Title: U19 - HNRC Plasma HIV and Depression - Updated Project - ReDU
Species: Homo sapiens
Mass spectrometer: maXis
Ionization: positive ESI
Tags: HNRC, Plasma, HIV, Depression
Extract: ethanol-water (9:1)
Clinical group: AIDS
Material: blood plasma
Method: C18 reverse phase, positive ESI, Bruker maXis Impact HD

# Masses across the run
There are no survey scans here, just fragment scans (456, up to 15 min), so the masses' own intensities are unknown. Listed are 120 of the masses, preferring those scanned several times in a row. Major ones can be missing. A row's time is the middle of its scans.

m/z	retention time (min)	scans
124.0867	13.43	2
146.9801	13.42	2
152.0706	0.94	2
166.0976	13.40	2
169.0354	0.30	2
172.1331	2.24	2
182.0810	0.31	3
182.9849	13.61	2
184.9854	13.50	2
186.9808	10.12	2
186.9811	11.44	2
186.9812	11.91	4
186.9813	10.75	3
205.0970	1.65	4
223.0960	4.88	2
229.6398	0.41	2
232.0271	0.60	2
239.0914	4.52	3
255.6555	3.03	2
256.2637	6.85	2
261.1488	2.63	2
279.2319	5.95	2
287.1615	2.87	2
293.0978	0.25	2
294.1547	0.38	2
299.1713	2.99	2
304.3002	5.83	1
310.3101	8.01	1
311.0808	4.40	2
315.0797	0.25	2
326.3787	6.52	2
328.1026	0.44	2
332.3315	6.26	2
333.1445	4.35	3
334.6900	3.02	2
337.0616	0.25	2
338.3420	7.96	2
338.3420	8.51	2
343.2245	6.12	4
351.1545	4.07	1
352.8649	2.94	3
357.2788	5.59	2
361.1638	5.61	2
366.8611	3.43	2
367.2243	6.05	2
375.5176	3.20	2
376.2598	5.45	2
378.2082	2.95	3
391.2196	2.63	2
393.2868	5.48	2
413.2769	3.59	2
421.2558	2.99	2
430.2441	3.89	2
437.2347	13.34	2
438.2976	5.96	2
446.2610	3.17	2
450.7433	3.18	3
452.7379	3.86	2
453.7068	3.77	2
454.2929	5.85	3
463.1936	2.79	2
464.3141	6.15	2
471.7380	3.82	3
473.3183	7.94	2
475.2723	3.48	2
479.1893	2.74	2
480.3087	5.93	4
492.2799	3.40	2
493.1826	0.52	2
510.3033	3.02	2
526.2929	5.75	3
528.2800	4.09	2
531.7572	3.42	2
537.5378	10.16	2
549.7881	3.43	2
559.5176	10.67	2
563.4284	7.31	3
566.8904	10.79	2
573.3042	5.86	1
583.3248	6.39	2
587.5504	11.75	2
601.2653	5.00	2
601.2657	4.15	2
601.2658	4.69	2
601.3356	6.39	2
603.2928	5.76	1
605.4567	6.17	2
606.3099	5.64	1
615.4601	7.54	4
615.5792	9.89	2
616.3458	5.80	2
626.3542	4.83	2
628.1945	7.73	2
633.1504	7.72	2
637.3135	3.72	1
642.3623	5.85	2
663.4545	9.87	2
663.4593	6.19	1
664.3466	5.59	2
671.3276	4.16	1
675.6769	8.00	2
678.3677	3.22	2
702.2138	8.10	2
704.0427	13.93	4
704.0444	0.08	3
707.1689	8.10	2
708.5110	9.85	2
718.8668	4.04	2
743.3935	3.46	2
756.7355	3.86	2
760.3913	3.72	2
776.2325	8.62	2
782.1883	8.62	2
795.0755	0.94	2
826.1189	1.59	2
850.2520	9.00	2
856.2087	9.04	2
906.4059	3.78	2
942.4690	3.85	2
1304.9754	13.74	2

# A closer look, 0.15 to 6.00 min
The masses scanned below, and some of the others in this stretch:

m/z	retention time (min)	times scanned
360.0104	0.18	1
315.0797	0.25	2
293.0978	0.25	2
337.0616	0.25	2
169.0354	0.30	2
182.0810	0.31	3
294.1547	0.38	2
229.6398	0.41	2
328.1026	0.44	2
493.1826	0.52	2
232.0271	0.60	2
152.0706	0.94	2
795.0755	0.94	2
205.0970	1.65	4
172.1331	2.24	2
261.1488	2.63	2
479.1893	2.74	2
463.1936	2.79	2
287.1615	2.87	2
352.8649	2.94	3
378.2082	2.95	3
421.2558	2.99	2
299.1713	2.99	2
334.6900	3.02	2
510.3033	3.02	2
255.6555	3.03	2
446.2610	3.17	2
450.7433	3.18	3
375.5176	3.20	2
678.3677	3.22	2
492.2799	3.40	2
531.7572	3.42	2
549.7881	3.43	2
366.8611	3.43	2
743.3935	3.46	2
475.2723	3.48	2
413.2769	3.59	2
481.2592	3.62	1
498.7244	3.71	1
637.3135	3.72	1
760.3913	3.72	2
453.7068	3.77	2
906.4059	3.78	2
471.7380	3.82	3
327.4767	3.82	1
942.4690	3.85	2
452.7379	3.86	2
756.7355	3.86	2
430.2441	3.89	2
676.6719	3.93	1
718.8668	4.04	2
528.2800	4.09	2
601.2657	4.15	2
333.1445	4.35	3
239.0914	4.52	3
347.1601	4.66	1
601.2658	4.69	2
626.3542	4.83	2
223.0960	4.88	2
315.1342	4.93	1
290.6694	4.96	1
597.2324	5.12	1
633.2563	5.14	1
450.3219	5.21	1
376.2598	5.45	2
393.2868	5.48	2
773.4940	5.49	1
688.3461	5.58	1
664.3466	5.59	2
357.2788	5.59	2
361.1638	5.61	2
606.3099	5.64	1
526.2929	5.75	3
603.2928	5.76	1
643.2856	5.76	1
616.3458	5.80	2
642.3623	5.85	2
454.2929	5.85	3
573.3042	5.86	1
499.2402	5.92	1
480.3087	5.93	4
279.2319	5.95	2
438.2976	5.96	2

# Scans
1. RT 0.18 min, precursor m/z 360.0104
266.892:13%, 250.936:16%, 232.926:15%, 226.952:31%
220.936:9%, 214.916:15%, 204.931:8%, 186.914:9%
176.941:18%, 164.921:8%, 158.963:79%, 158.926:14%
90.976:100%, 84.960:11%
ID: Likely inorganic or metal-containing ion.

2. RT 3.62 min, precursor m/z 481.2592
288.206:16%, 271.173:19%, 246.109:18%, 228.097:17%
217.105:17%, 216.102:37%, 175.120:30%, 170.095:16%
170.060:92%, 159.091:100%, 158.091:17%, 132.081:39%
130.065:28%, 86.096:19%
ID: Fragments with one fitting formula: 159.091 C10H11N2+, 132.081 C9H10N+, 130.065 C9H8N+, 86.096 C5H12N+. Commonly read as 159.091 (tryptophan immonium), 130.065 (indole methylene), 86.096 (leucine or isoleucine immonium), though other structures fit. Formula: undetermined. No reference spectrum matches.

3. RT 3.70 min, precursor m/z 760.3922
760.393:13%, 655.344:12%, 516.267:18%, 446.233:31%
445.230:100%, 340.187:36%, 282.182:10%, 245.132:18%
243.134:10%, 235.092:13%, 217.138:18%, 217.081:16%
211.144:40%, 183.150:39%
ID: C33H58N7O11S+; most likely C33H57N7O11S as [M+H]+. No structure assigned. Class: Polypeptides.
Assigned peaks: 183.150: C10H19N2O+; 211.144: C11H19N2O2+; 217.081: C8H13N2O5+; 282.182: C14H24N3O3+; 655.344: C33H47N6O8+; 760.393: C33H58N7O11S+ (precursor)

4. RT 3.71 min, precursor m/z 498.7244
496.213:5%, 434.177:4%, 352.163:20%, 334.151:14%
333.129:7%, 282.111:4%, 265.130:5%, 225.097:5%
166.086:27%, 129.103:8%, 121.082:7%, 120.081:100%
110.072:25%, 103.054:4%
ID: Fragments with one fitting formula: 129.103 C6H13N2O+, 120.081 C8H10N+. Commonly read as 120.081 (phenylalanine immonium), though other structures fit. Formula: undetermined. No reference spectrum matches.

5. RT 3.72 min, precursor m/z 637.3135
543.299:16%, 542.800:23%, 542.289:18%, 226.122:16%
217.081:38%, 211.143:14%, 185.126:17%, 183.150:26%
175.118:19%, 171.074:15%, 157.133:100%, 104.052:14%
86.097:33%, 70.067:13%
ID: Fragments with one fitting formula: 157.133 C8H17N2O+. Formula: undetermined. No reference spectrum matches.

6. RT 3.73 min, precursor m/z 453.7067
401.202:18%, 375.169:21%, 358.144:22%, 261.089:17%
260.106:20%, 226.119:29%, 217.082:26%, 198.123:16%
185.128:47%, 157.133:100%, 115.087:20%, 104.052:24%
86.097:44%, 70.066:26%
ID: Fragments with one fitting formula: 157.133 C8H17N2O+, 115.087 C5H11N2O+, 86.097 C5H12N+. Commonly read as 86.097 (leucine or isoleucine immonium), though other structures fit. Formula: undetermined. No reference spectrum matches.

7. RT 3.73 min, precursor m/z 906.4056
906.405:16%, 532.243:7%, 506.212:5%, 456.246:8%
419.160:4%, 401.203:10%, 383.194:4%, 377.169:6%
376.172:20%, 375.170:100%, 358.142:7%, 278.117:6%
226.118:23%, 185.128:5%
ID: Tentatively CSCCC(NC(=O)C(CCC(N)=O)NC(=O)C1CCCN1C(=O)C(CCSC)NC(=O)C(CC(=O)O)NC(=O)C(NC(=O)C(CC(C)C)NC(=O)C(C)N)C(C)O)C(=O)O or a related isomer (C37H63N9O13S2, [M+H]+).
Ranked candidates for C37H63N9O13S2 [M+H]+: CSCCC(NC(=O)C(CCC(N)=O)NC(=O)C1CCCN1C(=O)C(CCSC)NC(=O)C(CC(=O)O)NC(=O)C(NC(=O)C(CC(C)C)NC(=O)C(C)N)C(C)O)C(=O)O: 40%; CSCCC(NC(=O)C(CCC(N)=O)NC(=O)C1CCCN1C(=O)C(CCSC)NC(=O)C(CC(=O)O)NC(=O)C(NC(=O)C(C)NC(=O)C(N)CC(C)C)C(C)O)C(=O)O (in silico): 3%; something else: 57%
Assigned peaks: 185.128: C9H17N2O2+; 906.405: C37H64N9O13S2+ (precursor)

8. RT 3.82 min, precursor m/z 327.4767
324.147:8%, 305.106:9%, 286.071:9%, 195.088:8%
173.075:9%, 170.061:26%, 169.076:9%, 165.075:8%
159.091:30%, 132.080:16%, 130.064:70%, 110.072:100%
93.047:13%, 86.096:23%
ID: Fragments with one fitting formula: 86.096 C5H12N+. Commonly read as 86.096 (leucine or isoleucine immonium), though other structures fit. Formula: undetermined. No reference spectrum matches.

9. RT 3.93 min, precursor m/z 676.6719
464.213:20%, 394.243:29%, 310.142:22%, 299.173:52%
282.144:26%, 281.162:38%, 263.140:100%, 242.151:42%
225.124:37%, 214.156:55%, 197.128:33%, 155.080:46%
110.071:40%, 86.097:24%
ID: Fragments with one fitting formula: 110.071 C5H8N3+, 86.097 C5H12N+. Commonly read as 110.071 (histidine immonium), 86.097 (leucine or isoleucine immonium), though other structures fit. Formula: undetermined. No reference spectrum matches.

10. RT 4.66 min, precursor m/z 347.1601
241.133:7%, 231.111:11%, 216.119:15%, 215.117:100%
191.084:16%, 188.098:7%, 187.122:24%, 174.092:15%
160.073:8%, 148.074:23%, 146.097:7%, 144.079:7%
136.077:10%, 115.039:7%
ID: Tentative composition C18H23N2O5+.
Assigned peaks: 115.039: C5H7O3+; 187.122: C12H15N2+; 215.117: C13H15N2O+; 241.133: C15H17N2O+

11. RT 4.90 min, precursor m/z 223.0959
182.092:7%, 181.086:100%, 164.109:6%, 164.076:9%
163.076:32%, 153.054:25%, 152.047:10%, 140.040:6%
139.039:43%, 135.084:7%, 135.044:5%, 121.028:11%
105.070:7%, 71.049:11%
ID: The ion is C12H15O4+. Class: Fatty Acyls.
Assigned peaks: 71.049: C4H7O+; 105.070: C8H9+; 121.028: C7H5O2+; 135.044: C8H7O2+ loss of C4H8O2; 139.039: C7H7O3+ loss of C5H8O; 152.047: C8H8O3+•; 153.054: C8H9O3+ loss of C4H6O; 163.076: C10H11O2+ loss of C2H4O2; 181.086: C10H13O3+ loss of C2H2O

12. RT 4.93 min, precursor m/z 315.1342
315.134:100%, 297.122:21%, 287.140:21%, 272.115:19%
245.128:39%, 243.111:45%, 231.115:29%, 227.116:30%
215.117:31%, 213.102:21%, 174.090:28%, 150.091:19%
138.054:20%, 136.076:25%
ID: Tentative composition C17H19N2O4+.
Assigned peaks: 136.076: C8H10NO+; 150.091: C9H12NO+; 174.090: C11H12NO+; 213.102: C13H13N2O+; 215.117: C13H15N2O+; 245.128: C14H17N2O2+ loss of C3H2O2; 272.115: C15H16N2O3+•; 287.140: C16H19N2O3+ loss of CO; 297.122: C17H17N2O3+ loss of H2O; 315.134: C17H19N2O4+ (precursor)

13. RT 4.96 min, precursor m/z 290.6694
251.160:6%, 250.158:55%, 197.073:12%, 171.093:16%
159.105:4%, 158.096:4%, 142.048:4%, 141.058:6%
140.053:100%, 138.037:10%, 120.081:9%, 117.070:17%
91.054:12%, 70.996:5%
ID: Formula: undetermined. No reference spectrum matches.

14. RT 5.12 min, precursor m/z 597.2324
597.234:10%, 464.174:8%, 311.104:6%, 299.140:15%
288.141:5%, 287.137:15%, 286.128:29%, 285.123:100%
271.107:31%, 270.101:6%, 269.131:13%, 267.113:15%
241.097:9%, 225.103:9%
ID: C33H33N4O7+; most likely C33H32N4O7 as [M+H]+. No structure assigned.
Assigned peaks: 225.103: C14H13N2O+; 241.097: C14H13N2O2+; 267.113: C16H15N2O2+; 269.131: C21H17+; 271.107: C15H15N2O3+; 285.123: C16H17N2O3+; 287.137: C13H21NO6+•; 299.140: C17H19N2O3+; 464.174: C32H22N3O+; 597.234: C33H33N4O7+ (precursor)

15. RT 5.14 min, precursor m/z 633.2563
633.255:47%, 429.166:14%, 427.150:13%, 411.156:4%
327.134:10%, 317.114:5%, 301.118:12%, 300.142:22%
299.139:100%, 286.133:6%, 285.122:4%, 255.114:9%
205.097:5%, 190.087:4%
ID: Tentative composition C33H37N4O9+.
Assigned peaks: 205.097: C11H13N2O2+; 286.133: C19H16N3+; 299.139: C17H19N2O3+; 301.118: C16H17N2O4+; 317.114: C16H17N2O5+; 327.134: C18H19N2O4+; 427.150: C22H23N2O7+; 429.166: C22H25N2O7+; 633.255: C33H37N4O9+ (precursor)

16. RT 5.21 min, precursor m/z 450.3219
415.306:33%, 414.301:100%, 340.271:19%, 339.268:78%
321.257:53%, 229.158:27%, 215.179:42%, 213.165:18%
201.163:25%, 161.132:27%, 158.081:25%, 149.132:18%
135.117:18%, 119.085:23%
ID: Likely Glycoursodeoxycholic acid, CC(CCC(=O)NCC(=O)O)C1CCC2C3C(O)CC4CC(O)CCC4(C)C3CCC12C (C26H43NO5, [M+H]+). Class: Steroids and steroid derivatives.
Ranked candidates for C26H43NO5 [M+H]+: Glycoursodeoxycholic acid, CC(CCC(=O)NCC(=O)O)C1CCC2C3C(O)CC4CC(O)CCC4(C)C3CCC12C: 82%; glycodeoxycholic acid, CC(CCC(=O)NCC(=O)O)C1CCC2C3CCC4CC(O)CCC4(C)C3CC(O)C12C: 3%; something else: 15%
Assigned peaks: 119.085: C9H11+; 135.117: C10H15+; 149.132: C11H17+; 158.081: C7H12NO3+ (*C(C)CCC(=O)NCC(=O)O); 161.132: C12H17+; 201.163: C15H21+; 215.179: C16H23+; 229.158: C16H21O+; 321.257: C24H33+; 339.268: C24H35O+; 414.301: C26H40NO3+ loss of 2 H2O

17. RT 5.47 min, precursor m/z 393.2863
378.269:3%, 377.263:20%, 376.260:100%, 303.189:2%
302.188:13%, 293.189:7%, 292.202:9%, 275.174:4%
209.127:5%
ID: [M+NH4]+ of C21H33N3O3; best candidate, uncertain: CC(C)(C)C(=O)Nc1cc(NC(=O)C(C)(C)C)cc(NC(=O)C(C)(C)C)c1. Class: Benzene and substituted derivatives.
Ranked candidates for C21H33N3O3 [M+NH4]+: CC(C)(C)C(=O)Nc1cc(NC(=O)C(C)(C)C)cc(NC(=O)C(C)(C)C)c1: 67%; N-[3,5-bis(2-methylbutanoylamino)phenyl]-2-methylbutanamide, CCC(C)C(=O)Nc1cc(NC(=O)C(C)CC)cc(NC(=O)C(C)CC)c1: 5%; something else: 28%
Assigned peaks: 209.127: C11H17N2O2+; 292.202: C16H26N3O2+; 302.188: C19H26O3+•; 376.260: C21H34N3O3+ loss of NH3

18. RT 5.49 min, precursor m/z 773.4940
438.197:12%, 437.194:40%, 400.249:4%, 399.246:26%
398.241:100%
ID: Appears at about the same time as scan 17, and together they fit one molecule, C21H33N3O3, as [M+NH4]+ there and [2M+Na]+ here. That would make the ion C42H66N6NaO6+.
Assigned peaks: 398.241: C21H33N3NaO3+

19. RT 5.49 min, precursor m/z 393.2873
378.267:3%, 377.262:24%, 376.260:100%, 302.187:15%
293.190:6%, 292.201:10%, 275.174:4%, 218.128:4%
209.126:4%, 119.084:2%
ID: [M+NH4]+ of C21H33N3O3; best candidate, uncertain: CC(C)(C)C(=O)Nc1cc(NC(=O)C(C)(C)C)cc(NC(=O)C(C)(C)C)c1. Class: Benzene and substituted derivatives.
Ranked candidates for C21H33N3O3 [M+NH4]+: CC(C)(C)C(=O)Nc1cc(NC(=O)C(C)(C)C)cc(NC(=O)C(C)(C)C)c1: 67%; N-[3,5-bis(2-methylbutanoylamino)phenyl]-2-methylbutanamide, CCC(C)C(=O)Nc1cc(NC(=O)C(C)CC)cc(NC(=O)C(C)CC)c1: 5%; something else: 28%
Assigned peaks: 275.174: C16H23N2O2+; 292.201: C16H26N3O2+; 302.187: C19H26O3+•; 376.260: C21H34N3O3+ loss of NH3

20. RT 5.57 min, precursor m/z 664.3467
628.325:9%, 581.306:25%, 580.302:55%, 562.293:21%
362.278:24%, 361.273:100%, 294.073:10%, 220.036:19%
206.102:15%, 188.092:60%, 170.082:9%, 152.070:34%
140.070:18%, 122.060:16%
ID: C31H55NO12P+; most likely C31H54NO12P as [M+H]+. No structure assigned.
Ranked candidates for C31H54NO12P [M+H]+: CCCCCC=CCC=CCC=CCC=CCCCC(=O)OC(CO)COP(=O)(O)OCCNCC1(O)OCC(O)C(O)C1O (in silico): 13%; CCCCCC=CCC=CCC=CCC=CCCCC(=O)OCC(O)COP(=O)(O)OCCNCC1(O)OCC(O)C(O)C1O (in silico): 6%; something else: 81%
Assigned peaks: 122.060: C7H8NO+; 140.070: C7H10NO2+; 152.070: C8H10NO2+; 188.092: C8H14NO4+; 206.102: C8H16NO5+; 220.036: C7H11NO5P+; 294.073: C10H17NO7P+; 361.273: C23H37O3+; 562.293: C30H45NO7P+; 580.302: C30H47NO8P+; 628.325: C31H51NO10P+ loss of 2 H2O

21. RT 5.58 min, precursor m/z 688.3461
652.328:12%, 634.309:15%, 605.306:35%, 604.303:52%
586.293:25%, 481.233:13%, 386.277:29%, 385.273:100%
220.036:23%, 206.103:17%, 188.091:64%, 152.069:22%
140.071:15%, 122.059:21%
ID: Tentatively CCC=CCC=CCC=CCC=CCC=CCC=CCCC(=O)OC(CO)COP(=O)(O)OCCNCC1(O)OCC(O)C(O)C1O or a related isomer (C33H54NO12P, [M+H]+).
Ranked candidates for C33H54NO12P [M+H]+: CCC=CCC=CCC=CCC=CCC=CCC=CCCC(=O)OC(CO)COP(=O)(O)OCCNCC1(O)OCC(O)C(O)C1O: 21%; CCC=CCC=CCC=CCC=CCC=CCC=CCCC(=O)OCC(O)COP(=O)(O)OCCNCC1(O)OCC(O)C(O)C1O: 21%; something else: 58%
Assigned peaks: 140.071: C7H10NO2+; 188.091: C8H14NO4+; 206.103: C8H16NO5+; 220.036: C7H11NO5P+; 385.273: C25H37O3+; 481.233: C25H38O7P+; 586.293: C32H45NO7P+; 604.303: C32H47NO8P+; 605.306: C29H50O11P+ loss of C4H5NO; 634.309: C30H51O12P+•

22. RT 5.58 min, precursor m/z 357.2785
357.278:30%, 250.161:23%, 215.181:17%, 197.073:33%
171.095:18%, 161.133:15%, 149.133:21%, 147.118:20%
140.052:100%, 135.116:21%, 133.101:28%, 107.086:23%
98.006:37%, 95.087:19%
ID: Fragments with one fitting formula: 149.133 C11H17+, 135.116 C10H15+, 133.101 C10H13+, 107.086 C8H11+. Formula: undetermined. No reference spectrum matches.

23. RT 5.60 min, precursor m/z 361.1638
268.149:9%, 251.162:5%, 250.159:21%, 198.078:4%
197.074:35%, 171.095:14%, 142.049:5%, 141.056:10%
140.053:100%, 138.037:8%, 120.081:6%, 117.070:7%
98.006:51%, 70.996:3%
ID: Fragments with one fitting formula: 120.081 C8H10N+, 117.070 C9H9+. Formula: undetermined. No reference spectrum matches.

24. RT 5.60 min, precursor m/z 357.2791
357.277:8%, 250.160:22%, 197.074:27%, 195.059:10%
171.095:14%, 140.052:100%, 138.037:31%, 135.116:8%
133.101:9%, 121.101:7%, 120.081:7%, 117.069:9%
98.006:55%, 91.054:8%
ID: Fragments with one fitting formula: 133.101 C10H13+, 121.101 C9H13+, 117.069 C9H9+, 91.054 C7H7+. Formula: undetermined. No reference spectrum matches.

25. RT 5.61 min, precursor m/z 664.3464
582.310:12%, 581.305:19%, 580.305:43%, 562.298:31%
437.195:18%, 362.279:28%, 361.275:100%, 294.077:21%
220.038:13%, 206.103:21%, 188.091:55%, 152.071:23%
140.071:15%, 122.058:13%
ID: C31H55NO12P+; most likely C31H54NO12P as [M+H]+. No structure assigned.
Ranked candidates for C31H54NO12P [M+H]+: CCCCCC=CCC=CCC=CCC=CCCCC(=O)OC(CO)COP(=O)(O)OCCNCC1(O)OCC(O)C(O)C1O (in silico): 13%; CCCCCC=CCC=CCC=CCC=CCCCC(=O)OCC(O)COP(=O)(O)OCCNCC1(O)OCC(O)C(O)C1O (in silico): 6%; something else: 81%
Assigned peaks: 140.071: C7H10NO2+; 152.071: C8H10NO2+; 188.091: C8H14NO4+; 206.103: C8H16NO5+; 294.077: C17H12NO4+; 361.275: C23H37O3+; 580.305: C30H47NO8P+

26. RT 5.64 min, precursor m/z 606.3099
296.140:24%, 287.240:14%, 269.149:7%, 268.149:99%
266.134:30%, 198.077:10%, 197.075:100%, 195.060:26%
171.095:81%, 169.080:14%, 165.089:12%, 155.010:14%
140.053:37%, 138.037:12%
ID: Likely CC(C)c1nc(CN(C)C(=O)NC(C(=O)NC(Cc2ccccc2)CC2OC(=O)NC2Cc2ccccc2)C(C)C)cs1 (C33H43N5O4S, [M+H]+). Class: Carboxylic acids and derivatives.
Ranked candidates for C33H43N5O4S [M+H]+: CC(C)c1nc(CN(C)C(=O)NC(C(=O)NC(Cc2ccccc2)CC2OC(=O)NC2Cc2ccccc2)C(C)C)cs1: 75%; something else: 25%
Assigned peaks: 138.037: C7H8NS+; 140.053: C7H10NS+ (*Cc1csc(C(C)C)n1); 165.089: C8H11N3O+•; 169.080: C8H13N2S+ (*N(C)Cc1csc(C(C)C)n1); 171.095: C8H15N2S+ (*N(C)Cc1csc(C(C)C)n1); 197.075: C9H13N2OS+ (*C(=O)N(C)Cc1csc(C(C)C)n1); 266.134: C15H22O2S+•; 268.149: C15H24O2S+•; 287.240: C17H35OS+

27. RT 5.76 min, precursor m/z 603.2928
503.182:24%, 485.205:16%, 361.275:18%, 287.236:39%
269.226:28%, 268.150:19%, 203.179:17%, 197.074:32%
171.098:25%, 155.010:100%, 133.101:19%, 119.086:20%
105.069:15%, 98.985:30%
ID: Fragments with one fitting formula: 133.101 C10H13+, 119.086 C9H11+, 105.069 C8H9+. Formula: undetermined. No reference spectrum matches.

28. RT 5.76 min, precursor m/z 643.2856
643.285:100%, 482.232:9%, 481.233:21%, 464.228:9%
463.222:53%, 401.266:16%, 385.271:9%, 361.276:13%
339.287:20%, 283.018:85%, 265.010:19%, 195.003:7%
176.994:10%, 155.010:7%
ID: Tentatively the lipid LPI 20:4 (C29H49O12P, [M+Na]+).
Assigned peaks: 195.003: C3H9NaO6P+; 283.018: C6H13NaO9P+; 463.222: C23H37NaO6P+; 481.233: C23H39NaO7P+; 643.285: C29H49NaO12P+ (precursor)

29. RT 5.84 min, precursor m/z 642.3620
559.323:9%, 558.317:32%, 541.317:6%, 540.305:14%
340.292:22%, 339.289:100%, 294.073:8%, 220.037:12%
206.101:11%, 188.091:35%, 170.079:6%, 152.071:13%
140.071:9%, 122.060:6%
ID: Fragments with one fitting formula: 152.071 C8H10NO2+, 140.071 C7H10NO2+, 122.060 C7H8NO+. Formula: undetermined. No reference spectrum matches.

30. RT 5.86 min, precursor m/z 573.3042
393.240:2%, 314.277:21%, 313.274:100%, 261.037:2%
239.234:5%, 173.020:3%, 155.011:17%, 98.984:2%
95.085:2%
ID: Likely the lipid LPI 16:0 (C25H49O12P, [M+H]+).
Assigned peaks: 155.011: C3H8O5P+; 313.274: C19H37O3+

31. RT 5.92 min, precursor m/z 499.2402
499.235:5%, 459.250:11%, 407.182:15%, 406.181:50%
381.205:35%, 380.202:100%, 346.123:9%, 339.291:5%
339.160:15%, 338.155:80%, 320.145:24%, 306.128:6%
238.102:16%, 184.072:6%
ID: Likely CC(C)c1c(C(=O)Nc2ccccc2)c(-c2ccccc2)c(-c2ccc(F)cc2)n1CCCCC(=O)O (C31H31FN2O3, [M+H]+). Class: Pyrroles.
Ranked candidates for C31H31FN2O3 [M+H]+: CC(C)c1c(C(=O)Nc2ccccc2)c(-c2ccccc2)c(-c2ccc(F)cc2)n1CCCCC(=O)O: 73%; something else: 27%
Assigned peaks: 238.102: C16H13FN+; 320.145: C21H19FNO+; 346.123: C22H17FNO2+; 499.235: C31H32FN2O3+ (precursor)

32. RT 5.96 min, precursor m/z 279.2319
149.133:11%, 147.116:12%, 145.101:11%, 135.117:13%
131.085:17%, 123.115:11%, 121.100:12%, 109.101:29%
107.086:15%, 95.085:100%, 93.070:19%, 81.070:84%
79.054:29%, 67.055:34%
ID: Likely the lipid FA 18:3 (C18H30O2, [M+H]+).
Assigned peaks: 67.055: C5H7+; 79.054: C6H7+; 81.070: C6H9+; 93.070: C7H9+; 95.085: C7H11+; 107.086: C8H11+; 109.101: C8H13+; 131.085: C10H11+; 135.117: C10H15+; 145.101: C11H13+; 147.116: C11H15+

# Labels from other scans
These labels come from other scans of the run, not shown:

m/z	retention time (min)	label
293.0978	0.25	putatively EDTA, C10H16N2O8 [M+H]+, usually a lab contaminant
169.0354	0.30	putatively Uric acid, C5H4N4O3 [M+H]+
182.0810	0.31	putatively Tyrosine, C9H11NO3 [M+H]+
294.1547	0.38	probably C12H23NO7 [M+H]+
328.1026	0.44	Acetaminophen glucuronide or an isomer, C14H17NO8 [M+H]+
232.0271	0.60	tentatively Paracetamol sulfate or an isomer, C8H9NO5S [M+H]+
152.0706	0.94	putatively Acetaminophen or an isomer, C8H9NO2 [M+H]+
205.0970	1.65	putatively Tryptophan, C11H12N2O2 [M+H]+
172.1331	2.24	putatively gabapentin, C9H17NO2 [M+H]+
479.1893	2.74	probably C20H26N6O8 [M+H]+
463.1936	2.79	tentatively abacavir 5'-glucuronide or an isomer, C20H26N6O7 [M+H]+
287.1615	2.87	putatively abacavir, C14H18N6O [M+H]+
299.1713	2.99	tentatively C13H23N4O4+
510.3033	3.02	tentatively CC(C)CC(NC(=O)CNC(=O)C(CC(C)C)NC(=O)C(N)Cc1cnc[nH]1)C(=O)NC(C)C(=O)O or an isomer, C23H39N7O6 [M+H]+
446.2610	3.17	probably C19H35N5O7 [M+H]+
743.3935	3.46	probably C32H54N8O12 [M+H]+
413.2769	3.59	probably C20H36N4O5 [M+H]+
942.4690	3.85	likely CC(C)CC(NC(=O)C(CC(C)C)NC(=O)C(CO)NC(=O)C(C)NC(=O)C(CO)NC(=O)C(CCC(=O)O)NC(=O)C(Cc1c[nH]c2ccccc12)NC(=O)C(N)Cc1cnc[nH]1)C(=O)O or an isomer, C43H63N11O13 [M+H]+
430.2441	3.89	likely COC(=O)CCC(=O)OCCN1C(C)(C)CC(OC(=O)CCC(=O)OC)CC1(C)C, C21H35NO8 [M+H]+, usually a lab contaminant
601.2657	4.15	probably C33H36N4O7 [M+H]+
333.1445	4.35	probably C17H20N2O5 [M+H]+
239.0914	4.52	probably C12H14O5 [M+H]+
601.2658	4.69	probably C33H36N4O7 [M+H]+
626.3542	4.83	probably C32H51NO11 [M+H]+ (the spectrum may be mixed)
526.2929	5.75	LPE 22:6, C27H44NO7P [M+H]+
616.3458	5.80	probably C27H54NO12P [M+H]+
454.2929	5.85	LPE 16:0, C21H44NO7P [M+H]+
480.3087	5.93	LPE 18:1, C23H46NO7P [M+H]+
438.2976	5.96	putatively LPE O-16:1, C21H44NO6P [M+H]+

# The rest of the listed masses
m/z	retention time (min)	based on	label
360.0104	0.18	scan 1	probably an inorganic or metal-containing ion
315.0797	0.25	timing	probably [M+Na]+ of the molecule that gives 293.0978 (putatively EDTA), usually a lab contaminant
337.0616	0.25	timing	probably [M+2Na-H]+ of the molecule that gives 293.0978 (putatively EDTA), usually a lab contaminant
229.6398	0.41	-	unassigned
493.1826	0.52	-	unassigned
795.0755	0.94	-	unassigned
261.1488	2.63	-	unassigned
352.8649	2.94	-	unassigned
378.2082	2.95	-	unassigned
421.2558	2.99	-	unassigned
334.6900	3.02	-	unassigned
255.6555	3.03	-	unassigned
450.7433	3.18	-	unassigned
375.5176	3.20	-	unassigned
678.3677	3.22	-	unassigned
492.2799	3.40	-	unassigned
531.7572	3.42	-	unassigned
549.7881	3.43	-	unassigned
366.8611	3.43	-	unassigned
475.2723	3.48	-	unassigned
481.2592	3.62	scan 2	unassigned
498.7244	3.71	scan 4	unassigned
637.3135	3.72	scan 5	unassigned
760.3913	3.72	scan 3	probably C33H57N7O11S [M+H]+
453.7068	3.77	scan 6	unassigned
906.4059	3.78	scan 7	tentatively CSCCC(NC(=O)C(CCC(N)=O)NC(=O)C1CCCN1C(=O)C(CCSC)NC(=O)C(CC(=O)O)NC(=O)C(NC(=O)C(CC(C)C)NC(=O)C(C)N)C(C)O)C(=O)O or an isomer, C37H63N9O13S2 [M+H]+
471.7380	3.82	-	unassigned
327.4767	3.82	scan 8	unassigned
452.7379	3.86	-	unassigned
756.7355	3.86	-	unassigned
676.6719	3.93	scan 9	unassigned
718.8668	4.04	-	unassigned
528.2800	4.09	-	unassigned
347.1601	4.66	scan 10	tentatively C18H23N2O5+
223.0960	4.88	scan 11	C12H15O4+
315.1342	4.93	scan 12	tentatively C17H19N2O4+
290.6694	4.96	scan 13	unassigned
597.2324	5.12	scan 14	probably C33H32N4O7 [M+H]+
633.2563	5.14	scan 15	tentatively C33H37N4O9+
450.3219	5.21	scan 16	likely Glycoursodeoxycholic acid, C26H43NO5 [M+H]+
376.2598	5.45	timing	probably [M+H]+ of the molecule that gives 393.2868 (C21H33N3O3), usually a lab contaminant
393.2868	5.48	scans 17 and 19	tentatively CC(C)(C)C(=O)Nc1cc(NC(=O)C(C)(C)C)cc(NC(=O)C(C)(C)C)c1, C21H33N3O3 [M+NH4]+, usually a lab contaminant
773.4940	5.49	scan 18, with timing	probably [2M+Na]+ of the molecule that gives 393.2868 (C21H33N3O3), usually a lab contaminant
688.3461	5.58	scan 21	tentatively CCC=CCC=CCC=CCC=CCC=CCC=CCCC(=O)OC(CO)COP(=O)(O)OCCNCC1(O)OCC(O)C(O)C1O or an isomer, C33H54NO12P [M+H]+
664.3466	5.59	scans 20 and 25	probably C31H54NO12P [M+H]+
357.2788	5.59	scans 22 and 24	unassigned
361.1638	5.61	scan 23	unassigned
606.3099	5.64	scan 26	likely CC(C)c1nc(CN(C)C(=O)NC(C(=O)NC(Cc2ccccc2)CC2OC(=O)NC2Cc2ccccc2)C(C)C)cs1, C33H43N5O4S [M+H]+
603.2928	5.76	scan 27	unassigned
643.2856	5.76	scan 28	tentatively LPI 20:4, C29H49O12P [M+Na]+
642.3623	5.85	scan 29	unassigned
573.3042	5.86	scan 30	likely LPI 16:0, C25H49O12P [M+H]+
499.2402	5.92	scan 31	likely CC(C)c1c(C(=O)Nc2ccccc2)c(-c2ccccc2)c(-c2ccc(F)cc2)n1CCCCC(=O)O, C31H31FN2O3 [M+H]+
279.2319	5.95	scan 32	likely FA 18:3, C18H30O2 [M+H]+

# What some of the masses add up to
- At 0.25 min, 3 masses probably come from one molecule, putatively EDTA (C10H16N2O8), usually a lab contaminant: 293.0978 [M+H]+, 315.0797 [M+Na]+ and 337.0616 [M+2Na-H]+.
- At 5.48 min, 3 masses probably come from one molecule, tentatively CC(C)(C)C(=O)Nc1cc(NC(=O)C(C)(C)C)cc(NC(=O)C(C)(C)C)c1 (C21H33N3O3), usually a lab contaminant: 393.2868 [M+NH4]+, 376.2598 [M+H]+ and 773.4940 [2M+Na]+.